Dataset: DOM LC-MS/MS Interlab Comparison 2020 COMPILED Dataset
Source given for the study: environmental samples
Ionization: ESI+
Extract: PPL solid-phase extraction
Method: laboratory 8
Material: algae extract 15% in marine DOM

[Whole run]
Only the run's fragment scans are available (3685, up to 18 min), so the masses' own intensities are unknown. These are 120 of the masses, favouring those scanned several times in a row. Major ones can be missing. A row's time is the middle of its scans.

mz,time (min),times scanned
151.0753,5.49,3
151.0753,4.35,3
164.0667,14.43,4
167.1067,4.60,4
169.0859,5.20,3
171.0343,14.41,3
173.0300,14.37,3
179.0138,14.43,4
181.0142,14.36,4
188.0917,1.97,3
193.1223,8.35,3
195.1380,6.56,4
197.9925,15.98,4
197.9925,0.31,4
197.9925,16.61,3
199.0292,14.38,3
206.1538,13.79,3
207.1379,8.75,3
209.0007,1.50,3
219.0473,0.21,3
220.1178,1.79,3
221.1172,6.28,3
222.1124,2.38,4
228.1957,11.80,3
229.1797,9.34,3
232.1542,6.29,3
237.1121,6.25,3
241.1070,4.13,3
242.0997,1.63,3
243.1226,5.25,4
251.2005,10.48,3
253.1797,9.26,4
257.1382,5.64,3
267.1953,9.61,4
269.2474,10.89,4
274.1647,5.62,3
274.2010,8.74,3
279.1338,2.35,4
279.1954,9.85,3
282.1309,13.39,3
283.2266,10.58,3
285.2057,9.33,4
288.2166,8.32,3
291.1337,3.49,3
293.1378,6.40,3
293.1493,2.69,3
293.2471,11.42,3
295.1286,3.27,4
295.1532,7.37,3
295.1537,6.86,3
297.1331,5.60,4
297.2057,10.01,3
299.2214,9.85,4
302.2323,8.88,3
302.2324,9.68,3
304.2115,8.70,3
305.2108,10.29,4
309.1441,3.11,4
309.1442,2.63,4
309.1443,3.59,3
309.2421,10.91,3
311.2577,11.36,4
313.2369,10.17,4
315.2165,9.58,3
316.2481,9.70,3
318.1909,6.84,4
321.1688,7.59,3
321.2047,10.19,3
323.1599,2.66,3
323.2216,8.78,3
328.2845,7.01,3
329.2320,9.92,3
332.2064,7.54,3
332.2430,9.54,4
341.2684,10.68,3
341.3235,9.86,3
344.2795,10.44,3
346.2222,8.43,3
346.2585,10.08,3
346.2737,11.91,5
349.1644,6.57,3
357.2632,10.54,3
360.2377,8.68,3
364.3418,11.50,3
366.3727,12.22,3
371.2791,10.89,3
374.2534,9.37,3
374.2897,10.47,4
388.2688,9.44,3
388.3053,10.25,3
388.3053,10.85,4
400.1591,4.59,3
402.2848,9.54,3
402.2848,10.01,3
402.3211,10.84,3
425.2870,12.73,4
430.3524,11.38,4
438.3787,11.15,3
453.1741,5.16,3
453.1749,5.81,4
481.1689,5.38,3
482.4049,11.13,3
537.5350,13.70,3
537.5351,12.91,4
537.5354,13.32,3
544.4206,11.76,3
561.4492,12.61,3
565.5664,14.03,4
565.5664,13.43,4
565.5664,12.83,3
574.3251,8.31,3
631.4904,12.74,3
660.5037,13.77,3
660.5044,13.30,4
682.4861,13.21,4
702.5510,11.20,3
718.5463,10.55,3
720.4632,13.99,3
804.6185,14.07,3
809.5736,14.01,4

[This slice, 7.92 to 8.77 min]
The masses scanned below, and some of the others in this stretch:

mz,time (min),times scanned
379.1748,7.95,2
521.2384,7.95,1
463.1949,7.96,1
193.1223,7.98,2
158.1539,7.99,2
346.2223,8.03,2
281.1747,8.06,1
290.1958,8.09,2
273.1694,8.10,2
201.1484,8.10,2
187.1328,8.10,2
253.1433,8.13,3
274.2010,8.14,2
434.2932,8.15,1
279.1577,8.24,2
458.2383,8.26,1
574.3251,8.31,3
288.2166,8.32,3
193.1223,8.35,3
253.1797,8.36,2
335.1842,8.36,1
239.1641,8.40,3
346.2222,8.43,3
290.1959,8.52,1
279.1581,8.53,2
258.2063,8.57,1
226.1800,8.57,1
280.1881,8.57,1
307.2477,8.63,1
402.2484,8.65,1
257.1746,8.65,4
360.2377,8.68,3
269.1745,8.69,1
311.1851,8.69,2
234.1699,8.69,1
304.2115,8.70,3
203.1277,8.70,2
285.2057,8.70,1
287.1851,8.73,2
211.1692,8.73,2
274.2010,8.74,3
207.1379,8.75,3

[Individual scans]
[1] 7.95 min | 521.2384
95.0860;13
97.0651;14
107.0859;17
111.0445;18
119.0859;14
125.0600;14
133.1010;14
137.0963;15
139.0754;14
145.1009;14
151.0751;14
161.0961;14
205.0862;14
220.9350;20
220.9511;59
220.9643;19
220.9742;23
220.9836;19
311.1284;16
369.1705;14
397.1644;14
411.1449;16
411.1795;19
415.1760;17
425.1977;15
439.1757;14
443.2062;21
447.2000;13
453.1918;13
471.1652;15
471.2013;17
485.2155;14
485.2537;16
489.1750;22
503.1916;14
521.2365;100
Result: Low-mass fragments fit 161.0961 C11H13O+, 137.0963 C9H13O+, 133.1010 C10H13+, 125.0600 C7H9O2+, 119.0859 C9H11+, 111.0445 C6H7O2+, 107.0859 C8H11+, 97.0651 C6H9O+, 95.0860 C7H11+. No formula scored well. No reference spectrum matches.

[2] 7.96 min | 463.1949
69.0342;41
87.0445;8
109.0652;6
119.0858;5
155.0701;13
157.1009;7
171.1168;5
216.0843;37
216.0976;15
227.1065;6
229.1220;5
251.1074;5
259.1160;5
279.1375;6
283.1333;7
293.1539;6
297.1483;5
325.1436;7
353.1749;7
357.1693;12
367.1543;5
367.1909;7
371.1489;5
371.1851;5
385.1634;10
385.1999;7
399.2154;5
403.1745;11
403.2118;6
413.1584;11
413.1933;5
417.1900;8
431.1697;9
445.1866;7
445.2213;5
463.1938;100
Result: Losses from the precursor: H2O to 445.1866, CH4O to 431.1697, CH2O2 to 417.1900, C2H4O2 to 403.1745. Low-mass fragments fit 171.1168 C13H15+, 155.0701 C8H11O3+, 119.0858 C9H11+, 109.0652 C7H9O+, 87.0445 C4H7O2+. No formula scored well. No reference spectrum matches.

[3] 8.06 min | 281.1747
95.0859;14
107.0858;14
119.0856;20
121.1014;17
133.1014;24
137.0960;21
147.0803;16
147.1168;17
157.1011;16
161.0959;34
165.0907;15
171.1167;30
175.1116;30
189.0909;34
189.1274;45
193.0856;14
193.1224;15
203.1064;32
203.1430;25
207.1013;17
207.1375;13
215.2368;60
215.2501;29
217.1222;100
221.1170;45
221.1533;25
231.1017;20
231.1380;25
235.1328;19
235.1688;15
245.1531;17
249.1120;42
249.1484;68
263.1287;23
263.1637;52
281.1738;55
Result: Likely formula C16H24O4 ([M+H]+, ion C16H25O4+). (p = 0.75).
Assigned peaks:
- 281.1738 = C16H25O4+ (precursor)
- 263.1637 = C16H23O3+ (loss of H2O)
- 249.1484 = C15H21O3+ (loss of CH4O)
- 235.1688 = C15H23O2+ (loss of CH2O2)
- 235.1328 = C14H19O3+ (loss of C2H6O)
- 231.1380 = C15H19O2+
- 221.1533 = C14H21O2+ (loss of C2H4O2)
- 221.1170 = C13H17O3+ (loss of C3H8O)
- 217.1222 = C14H17O2+
- 207.1375 = C13H19O2+ (loss of C3H6O2)
- 207.1013 = C12H15O3+ (loss of C4H10O)
- 203.1430 = C14H19O+ (loss of C2H6O3)
- 203.1064 = C13H15O2+
- 193.1224 = C12H17O2+ (loss of C4H8O2)
- 193.0856 = C11H13O3+ (loss of C5H12O)
- 189.1274 = C13H17O+ (loss of C3H8O3)
- 175.1116 = C12H15O+
- 171.1167 = C13H15+
- 165.0907 = C10H13O2+
- 161.0959 = C11H13O+
- 147.1168 = C11H15+
- 147.0803 = C10H11O+
- 137.0960 = C9H13O+
- 133.1014 = C10H13+
- 121.1014 = C9H13+
- 119.0856 = C9H11+
- 107.0858 = C8H11+
- 95.0859 = C7H11+

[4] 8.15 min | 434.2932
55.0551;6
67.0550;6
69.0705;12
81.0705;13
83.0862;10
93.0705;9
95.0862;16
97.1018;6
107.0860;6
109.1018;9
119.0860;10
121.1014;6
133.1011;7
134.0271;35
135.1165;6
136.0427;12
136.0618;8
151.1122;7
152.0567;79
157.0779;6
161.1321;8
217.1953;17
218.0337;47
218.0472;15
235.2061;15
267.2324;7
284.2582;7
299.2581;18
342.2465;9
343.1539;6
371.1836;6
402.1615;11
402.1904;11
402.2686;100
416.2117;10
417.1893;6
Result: Best ion formula, uncertain: C22H44NO5S+. (p = 0.78).
Assigned peaks:
- 402.2686 = C21H40NO4S+ (loss of CH4O)
- 342.2465 = C19H36NO2S+ (loss of C3H8O3)
- 299.2581 = C18H35O3+
- 284.2582 = C17H34NO2+
- 267.2324 = C17H31O2+
- 235.2061 = C16H27O+
- 217.1953 = C16H25+
- 161.1321 = C12H17+
- 151.1122 = C10H15O+
- 136.0427 = C4H10NO2S+
- 135.1165 = C10H15+
- 134.0271 = C4H8NO2S+
- 133.1011 = C10H13+
- 121.1014 = C9H13+
- 119.0860 = C9H11+
- 109.1018 = C8H13+
- 107.0860 = C8H11+
- 97.1018 = C7H13+
- 95.0862 = C7H11+
- 93.0705 = C7H9+
- 83.0862 = C6H11+
- 81.0705 = C6H9+
- 69.0705 = C5H9+
- 67.0550 = C5H7+
- 55.0551 = C4H7+

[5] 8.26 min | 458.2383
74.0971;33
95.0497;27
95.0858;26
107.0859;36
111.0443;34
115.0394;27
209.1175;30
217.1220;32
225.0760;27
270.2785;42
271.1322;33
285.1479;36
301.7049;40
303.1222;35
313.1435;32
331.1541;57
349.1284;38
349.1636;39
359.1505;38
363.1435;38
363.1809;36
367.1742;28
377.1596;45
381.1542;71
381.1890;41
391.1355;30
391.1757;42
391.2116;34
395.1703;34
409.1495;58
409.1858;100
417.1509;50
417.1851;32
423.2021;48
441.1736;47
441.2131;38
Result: Best ion formula, uncertain: C22H36NO9+. (p = 0.87).
Assigned peaks:
- 441.2131 = C22H33O9+ (loss of NH3)
- 423.2021 = C22H31O8+ (loss of H2O + NH3)
- 409.1858 = C21H29O8+
- 395.1703 = C20H27O8+
- 391.1757 = C21H27O7+
- 381.1542 = C19H25O8+
- 377.1596 = C20H25O7+
- 363.1809 = C20H27O6+
- 363.1435 = C19H23O7+
- 359.1505 = C20H23O6+
- 331.1541 = C19H23O5+
- 313.1435 = C19H21O4+
- 225.0760 = C11H13O5+
- 217.1220 = C14H17O2+
- 209.1175 = C12H17O3+
- 115.0394 = C5H7O3+
- 111.0443 = C6H7O2+
- 107.0859 = C8H11+
- 95.0858 = C7H11+
- 95.0497 = C6H7O+

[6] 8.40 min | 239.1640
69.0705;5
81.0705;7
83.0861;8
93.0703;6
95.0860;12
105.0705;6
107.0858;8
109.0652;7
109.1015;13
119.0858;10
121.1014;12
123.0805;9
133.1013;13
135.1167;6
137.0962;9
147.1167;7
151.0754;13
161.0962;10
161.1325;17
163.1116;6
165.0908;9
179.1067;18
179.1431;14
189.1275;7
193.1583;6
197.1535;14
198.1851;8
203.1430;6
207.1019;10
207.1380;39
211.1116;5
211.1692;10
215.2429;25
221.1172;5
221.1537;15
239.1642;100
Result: Likely formula C14H22O3 ([M+H]+, ion C14H23O3+). (p = 0.82).
Assigned peaks:
- 239.1642 = C14H23O3+ (precursor)
- 221.1537 = C14H21O2+ (loss of H2O)
- 211.1692 = C13H23O2+ (loss of CO)
- 207.1380 = C13H19O2+ (loss of CH4O)
- 203.1430 = C14H19O+ (loss of 2 H2O)
- 197.1535 = C12H21O2+ (loss of C2H2O)
- 193.1583 = C13H21O+ (loss of CH2O2)
- 189.1275 = C13H17O+
- 179.1431 = C12H19O+ (loss of C2H4O2)
- 179.1067 = C11H15O2+ (loss of C3H8O)
- 165.0908 = C10H13O2+ (loss of C4H10O)
- 163.1116 = C11H15O+ (loss of C3H8O2)
- 161.1325 = C12H17+ (loss of C2H6O3)
- 161.0962 = C11H13O+
- 151.0754 = C9H11O2+ (loss of C5H12O)
- 147.1167 = C11H15+ (loss of C3H8O3)
- 137.0962 = C9H13O+
- 135.1167 = C10H15+
- 133.1013 = C10H13+
- 123.0805 = C8H11O+
- 121.1014 = C9H13+
- 119.0858 = C9H11+
- 109.1015 = C8H13+
- 109.0652 = C7H9O+
- 107.0858 = C8H11+
- 105.0705 = C8H9+
- 95.0860 = C7H11+
- 93.0703 = C7H9+
- 83.0861 = C6H11+
- 81.0705 = C6H9+
- 69.0705 = C5H9+

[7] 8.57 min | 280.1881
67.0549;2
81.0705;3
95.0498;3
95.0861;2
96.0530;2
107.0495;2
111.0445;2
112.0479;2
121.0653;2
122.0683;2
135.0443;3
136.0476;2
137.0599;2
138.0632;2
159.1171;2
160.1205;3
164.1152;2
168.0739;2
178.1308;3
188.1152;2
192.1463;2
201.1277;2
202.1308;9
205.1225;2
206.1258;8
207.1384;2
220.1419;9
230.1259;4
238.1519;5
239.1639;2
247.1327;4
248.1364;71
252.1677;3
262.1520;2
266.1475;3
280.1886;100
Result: The ion is C14H27NNaO3+. This ion alone may not settle the call.

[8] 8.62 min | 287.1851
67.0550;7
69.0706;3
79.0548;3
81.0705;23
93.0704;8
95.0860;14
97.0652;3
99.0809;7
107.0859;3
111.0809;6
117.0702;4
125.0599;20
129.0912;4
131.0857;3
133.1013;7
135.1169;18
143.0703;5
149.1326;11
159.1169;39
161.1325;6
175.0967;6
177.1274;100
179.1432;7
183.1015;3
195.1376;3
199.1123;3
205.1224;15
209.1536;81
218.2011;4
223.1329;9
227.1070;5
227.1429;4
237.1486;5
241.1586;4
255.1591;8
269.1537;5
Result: Likely formula C15H26O5 ([M+H]+, ion C15H27O5+). (p = 0.97).
Assigned peaks:
- 255.1591 = C14H23O4+ (loss of CH4O)
- 237.1486 = C14H21O3+
- 223.1329 = C13H19O3+
- 209.1536 = C13H21O2+ (loss of C2H6O3)
- 205.1224 = C13H17O2+
- 179.1432 = C12H19O+
- 177.1274 = C12H17O+
- 175.0967 = C8H15O4+
- 161.1325 = C12H17+
- 159.1169 = C12H15+
- 149.1326 = C11H17+
- 143.0703 = C7H11O3+
- 135.1169 = C10H15+
- 133.1013 = C10H13+
- 125.0599 = C7H9O2+
- 117.0702 = C9H9+
- 111.0809 = C7H11O+
- 99.0809 = C6H11O+
- 95.0860 = C7H11+
- 93.0704 = C7H9+
- 81.0705 = C6H9+
- 67.0550 = C5H7+

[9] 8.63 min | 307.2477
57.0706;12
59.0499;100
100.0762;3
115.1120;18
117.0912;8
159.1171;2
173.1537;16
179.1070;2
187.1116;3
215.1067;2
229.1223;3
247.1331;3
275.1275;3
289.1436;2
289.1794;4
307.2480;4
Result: Likely formula C16H34O5 ([M+H]+, ion C16H35O5+). (p = 0.99). Likely class: Organooxygen compounds.
Chance of each structure for C16H34O5 [M+H]+:
- 0.18 3-[3-[3-(3-butoxypropoxy)propoxy]propoxy]propan-1-ol, CCCCOCCCOCCCOCCCOCCCO
- 0.13 CCCCOCC(C)OCC(C)OCC(C)OCC(C)O
- 0.69 something else
Assigned peaks:
- 307.2480 = C16H35O5+ (precursor)
- 173.1537 = C10H21O2+
- 117.0912 = C6H13O2+
- 115.1120 = C7H15O+
- 59.0499 = C3H7O+
- 57.0706 = C4H9+

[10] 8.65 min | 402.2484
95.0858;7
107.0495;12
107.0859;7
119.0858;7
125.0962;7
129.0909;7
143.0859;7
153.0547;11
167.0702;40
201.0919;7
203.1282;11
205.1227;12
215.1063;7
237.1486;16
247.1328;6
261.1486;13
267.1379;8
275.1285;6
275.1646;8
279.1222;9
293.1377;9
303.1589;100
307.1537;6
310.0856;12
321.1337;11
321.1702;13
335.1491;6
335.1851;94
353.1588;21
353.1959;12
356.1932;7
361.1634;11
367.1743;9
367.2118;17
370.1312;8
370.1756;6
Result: Likely formula C20H32O7 ([M+NH4]+, ion C20H36NO7+). (p = 0.93).
Assigned peaks:
- 367.2118 = C20H31O6+ (loss of H2O + NH3)
- 353.1959 = C19H29O6+
- 335.1851 = C19H27O5+
- 321.1702 = C18H25O5+
- 307.1537 = C17H23O5+
- 303.1589 = C18H23O4+
- 275.1646 = C17H23O3+
- 237.1486 = C14H21O3+
- 215.1063 = C14H15O2+
- 205.1227 = C13H17O2+
- 203.1282 = C10H19O4+
- 201.0919 = C13H13O2+
- 167.0702 = C9H11O3+
- 153.0547 = C8H9O3+
- 143.0859 = C11H11+
- 129.0909 = C7H13O2+
- 125.0962 = C8H13O+
- 119.0858 = C9H11+
- 107.0859 = C8H11+
- 107.0495 = C7H7O+
- 95.0858 = C7H11+

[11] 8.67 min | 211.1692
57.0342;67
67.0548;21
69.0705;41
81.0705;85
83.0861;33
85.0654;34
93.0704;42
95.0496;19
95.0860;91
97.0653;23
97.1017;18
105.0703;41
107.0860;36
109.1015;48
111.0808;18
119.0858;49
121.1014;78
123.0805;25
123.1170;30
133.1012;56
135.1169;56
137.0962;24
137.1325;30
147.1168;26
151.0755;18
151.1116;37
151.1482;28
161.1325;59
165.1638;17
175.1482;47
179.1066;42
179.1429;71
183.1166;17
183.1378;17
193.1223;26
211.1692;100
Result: The ion is C13H23O2+. (p = 1.00).
Assigned peaks:
- 211.1692 = C13H23O2+ (precursor)
- 183.1378 = C11H19O2+ (loss of C2H4)
- 179.1429 = C12H19O+ (loss of CH4O)
- 175.1482 = C13H19+ (loss of 2 H2O)
- 165.1638 = C12H21+ (loss of CH2O2)
- 161.1325 = C12H17+
- 151.1482 = C11H19+ (loss of C2H4O2)
- 151.1116 = C10H15O+ (loss of C3H8O)
- 147.1168 = C11H15+
- 137.1325 = C10H17+ (loss of C3H6O2)
- 137.0962 = C9H13O+ (loss of C4H10O)
- 135.1169 = C10H15+ (loss of C3H8O2)
- 133.1012 = C10H13+
- 123.1170 = C9H15+ (loss of C4H8O2)
- 123.0805 = C8H11O+ (loss of C5H12O)
- 121.1014 = C9H13+ (loss of C4H10O2)
- 111.0808 = C7H11O+
- 109.1015 = C8H13+
- 107.0860 = C8H11+
- 105.0703 = C8H9+
- 97.1017 = C7H13+
- 97.0653 = C6H9O+
- 95.0860 = C7H11+
- 95.0496 = C6H7O+
- 93.0704 = C7H9+
- 85.0654 = C5H9O+
- 83.0861 = C6H11+
- 81.0705 = C6H9+
- 69.0705 = C5H9+
- 67.0548 = C5H7+
- 57.0342 = C3H5O+

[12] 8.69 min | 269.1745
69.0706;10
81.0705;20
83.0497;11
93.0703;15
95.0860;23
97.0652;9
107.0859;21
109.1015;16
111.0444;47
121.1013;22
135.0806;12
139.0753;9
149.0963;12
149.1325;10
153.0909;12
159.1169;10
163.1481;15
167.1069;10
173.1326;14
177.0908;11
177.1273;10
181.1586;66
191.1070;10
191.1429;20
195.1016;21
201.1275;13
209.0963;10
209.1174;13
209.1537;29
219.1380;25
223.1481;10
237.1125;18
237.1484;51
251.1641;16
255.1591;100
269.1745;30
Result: The ion is C15H25O4+. (p = 0.99).
Assigned peaks:
- 269.1745 = C15H25O4+ (precursor)
- 255.1591 = C14H23O4+ (loss of CH2)
- 251.1641 = C15H23O3+ (loss of H2O)
- 237.1484 = C14H21O3+ (loss of CH4O)
- 219.1380 = C14H19O2+
- 209.1537 = C13H21O2+ (loss of C2H4O2)
- 209.1174 = C12H17O3+ (loss of C3H8O)
- 201.1275 = C14H17O+
- 195.1016 = C11H15O3+ (loss of C4H10O)
- 191.1429 = C13H19O+ (loss of C2H6O3)
- 191.1070 = C12H15O2+
- 181.1586 = C12H21O+ (loss of C3H4O3)
- 177.1273 = C12H17O+ (loss of C3H8O3)
- 173.1326 = C13H17+
- 167.1069 = C10H15O2+
- 163.1481 = C12H19+
- 159.1169 = C12H15+
- 153.0909 = C9H13O2+
- 149.1325 = C11H17+
- 149.0963 = C10H13O+
- 139.0753 = C8H11O2+
- 135.0806 = C9H11O+
- 121.1013 = C9H13+
- 111.0444 = C6H7O2+
- 109.1015 = C8H13+
- 107.0859 = C8H11+
- 97.0652 = C6H9O+
- 95.0860 = C7H11+
- 93.0703 = C7H9+
- 83.0497 = C5H7O+
- 81.0705 = C6H9+
- 69.0706 = C5H9+

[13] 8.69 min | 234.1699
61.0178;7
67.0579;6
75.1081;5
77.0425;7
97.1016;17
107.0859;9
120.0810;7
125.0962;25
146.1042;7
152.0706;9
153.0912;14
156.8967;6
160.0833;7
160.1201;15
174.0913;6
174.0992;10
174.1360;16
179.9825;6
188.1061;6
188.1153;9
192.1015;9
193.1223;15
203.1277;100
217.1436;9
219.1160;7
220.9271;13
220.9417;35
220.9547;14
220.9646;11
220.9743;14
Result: Likely formula C11H20O4 ([M+NH4]+, ion C11H24NO4+). (p = 0.90).
Assigned peaks:
- 217.1436 = C11H21O4+ (loss of NH3)
- 203.1277 = C10H19O4+ (loss of CH5N)
- 153.0912 = C9H13O2+
- 125.0962 = C8H13O+
- 107.0859 = C8H11+
- 97.1016 = C7H13+

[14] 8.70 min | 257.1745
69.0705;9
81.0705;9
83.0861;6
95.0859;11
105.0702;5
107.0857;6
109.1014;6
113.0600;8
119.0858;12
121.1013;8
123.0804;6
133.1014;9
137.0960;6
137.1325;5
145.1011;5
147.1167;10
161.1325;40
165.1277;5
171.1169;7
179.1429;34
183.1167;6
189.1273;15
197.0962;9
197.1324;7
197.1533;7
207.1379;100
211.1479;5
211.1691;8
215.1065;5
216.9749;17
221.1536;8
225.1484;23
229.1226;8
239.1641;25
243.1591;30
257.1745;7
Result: The ion is C14H25O4+. (p = 1.00).
Assigned peaks:
- 257.1745 = C14H25O4+ (precursor)
- 243.1591 = C13H23O4+ (loss of CH2)
- 239.1641 = C14H23O3+ (loss of H2O)
- 225.1484 = C13H21O3+ (loss of CH4O)
- 221.1536 = C14H21O2+ (loss of 2 H2O)
- 211.1691 = C13H23O2+ (loss of CH2O2)
- 207.1379 = C13H19O2+
- 197.1533 = C12H21O2+ (loss of C2H4O2)
- 189.1273 = C13H17O+
- 179.1429 = C12H19O+ (loss of C2H6O3)
- 171.1169 = C13H15+
- 165.1277 = C11H17O+ (loss of C3H8O3)
- 161.1325 = C12H17+
- 147.1167 = C11H15+
- 145.1011 = C11H13+
- 137.1325 = C10H17+
- 137.0960 = C9H13O+
- 133.1014 = C10H13+
- 123.0804 = C8H11O+
- 121.1013 = C9H13+
- 119.0858 = C9H11+
- 113.0600 = C6H9O2+
- 109.1014 = C8H13+
- 107.0857 = C8H11+
- 105.0702 = C8H9+
- 95.0859 = C7H11+
- 83.0861 = C6H11+
- 81.0705 = C6H9+
- 69.0705 = C5H9+

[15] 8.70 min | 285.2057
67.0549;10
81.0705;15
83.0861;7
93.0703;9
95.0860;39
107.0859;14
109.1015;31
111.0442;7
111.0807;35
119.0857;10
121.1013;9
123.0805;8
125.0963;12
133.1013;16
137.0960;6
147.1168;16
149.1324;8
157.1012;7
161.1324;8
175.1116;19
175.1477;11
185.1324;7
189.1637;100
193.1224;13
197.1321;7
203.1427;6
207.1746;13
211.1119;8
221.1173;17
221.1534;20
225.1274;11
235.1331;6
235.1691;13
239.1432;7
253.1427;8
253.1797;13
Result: The ion is C16H29O4+. (p = 1.00).
Assigned peaks:
- 253.1797 = C15H25O3+ (loss of CH4O)
- 235.1691 = C15H23O2+
- 221.1534 = C14H21O2+
- 207.1746 = C14H23O+ (loss of C2H6O3)
- 203.1427 = C14H19O+
- 197.1321 = C15H17+
- 189.1637 = C14H21+
- 185.1324 = C14H17+
- 175.1477 = C13H19+
- 149.1324 = C11H17+
- 147.1168 = C11H15+
- 137.0960 = C9H13O+
- 133.1013 = C10H13+
- 125.0963 = C8H13O+
- 123.0805 = C8H11O+
- 121.1013 = C9H13+
- 119.0857 = C9H11+
- 111.0807 = C7H11O+
- 111.0442 = C6H7O2+
- 109.1015 = C8H13+
- 107.0859 = C8H11+
- 95.0860 = C7H11+
- 93.0703 = C7H9+
- 83.0861 = C6H11+
- 81.0705 = C6H9+
- 67.0549 = C5H7+

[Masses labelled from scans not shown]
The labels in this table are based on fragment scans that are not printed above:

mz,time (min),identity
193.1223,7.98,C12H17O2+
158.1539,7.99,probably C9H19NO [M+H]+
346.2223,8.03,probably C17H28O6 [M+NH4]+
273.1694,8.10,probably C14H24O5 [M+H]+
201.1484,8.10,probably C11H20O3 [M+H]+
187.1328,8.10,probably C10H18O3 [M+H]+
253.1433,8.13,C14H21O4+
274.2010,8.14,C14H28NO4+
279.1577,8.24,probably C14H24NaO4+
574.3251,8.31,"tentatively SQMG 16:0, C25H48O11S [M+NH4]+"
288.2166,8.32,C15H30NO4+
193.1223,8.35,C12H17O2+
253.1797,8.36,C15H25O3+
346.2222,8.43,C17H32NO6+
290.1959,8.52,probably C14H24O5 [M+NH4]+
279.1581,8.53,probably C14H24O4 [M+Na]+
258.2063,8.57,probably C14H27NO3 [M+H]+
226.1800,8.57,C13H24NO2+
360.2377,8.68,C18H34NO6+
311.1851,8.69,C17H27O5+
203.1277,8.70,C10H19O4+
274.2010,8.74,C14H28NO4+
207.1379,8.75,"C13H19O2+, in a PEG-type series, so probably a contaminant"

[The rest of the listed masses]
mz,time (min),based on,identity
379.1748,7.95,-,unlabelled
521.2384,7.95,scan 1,unlabelled
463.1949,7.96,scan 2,unlabelled
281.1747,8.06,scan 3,probably C16H24O4 [M+H]+
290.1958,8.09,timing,probably [M+NH4]+ of the molecule that gives 273.1694 (C14H24O5)
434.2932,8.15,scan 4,tentatively C22H44NO5S+
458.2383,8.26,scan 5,tentatively C22H36NO9+
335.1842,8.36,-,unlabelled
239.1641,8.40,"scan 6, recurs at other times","probably C14H22O3 [M+H]+ (perhaps background, or a peak's tail)"
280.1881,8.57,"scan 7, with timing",probably [M+Na]+ of the molecule that gives 258.2063 (C14H27NO3)
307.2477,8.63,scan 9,probably C16H34O5 [M+H]+
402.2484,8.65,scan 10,probably C20H32O7 [M+NH4]+
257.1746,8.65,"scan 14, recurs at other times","C14H25O4+ (perhaps background, or a peak's tail)"
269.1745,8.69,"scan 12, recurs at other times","C15H25O4+ (perhaps background, or a peak's tail)"
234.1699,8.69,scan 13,probably C11H20O4 [M+NH4]+
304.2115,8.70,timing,probably [M+NH4]+ of the molecule that gives 287.1851 (C15H26O5)
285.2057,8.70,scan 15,C16H29O4+
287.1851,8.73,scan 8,probably C15H26O5 [M+H]+
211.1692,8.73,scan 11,C13H23O2+

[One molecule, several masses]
- At 8.10 min, 2 masses probably come from one molecule, C14H24O5: 273.1694 [M+H]+ and 290.1958 [M+NH4]+.
- At 8.57 min, 2 masses probably come from one molecule, C14H27NO3: 258.2063 [M+H]+ and 280.1881 [M+Na]+.
- At 8.73 min, 2 masses probably come from one molecule, C15H26O5: 287.1851 [M+H]+ and 304.2115 [M+NH4]+.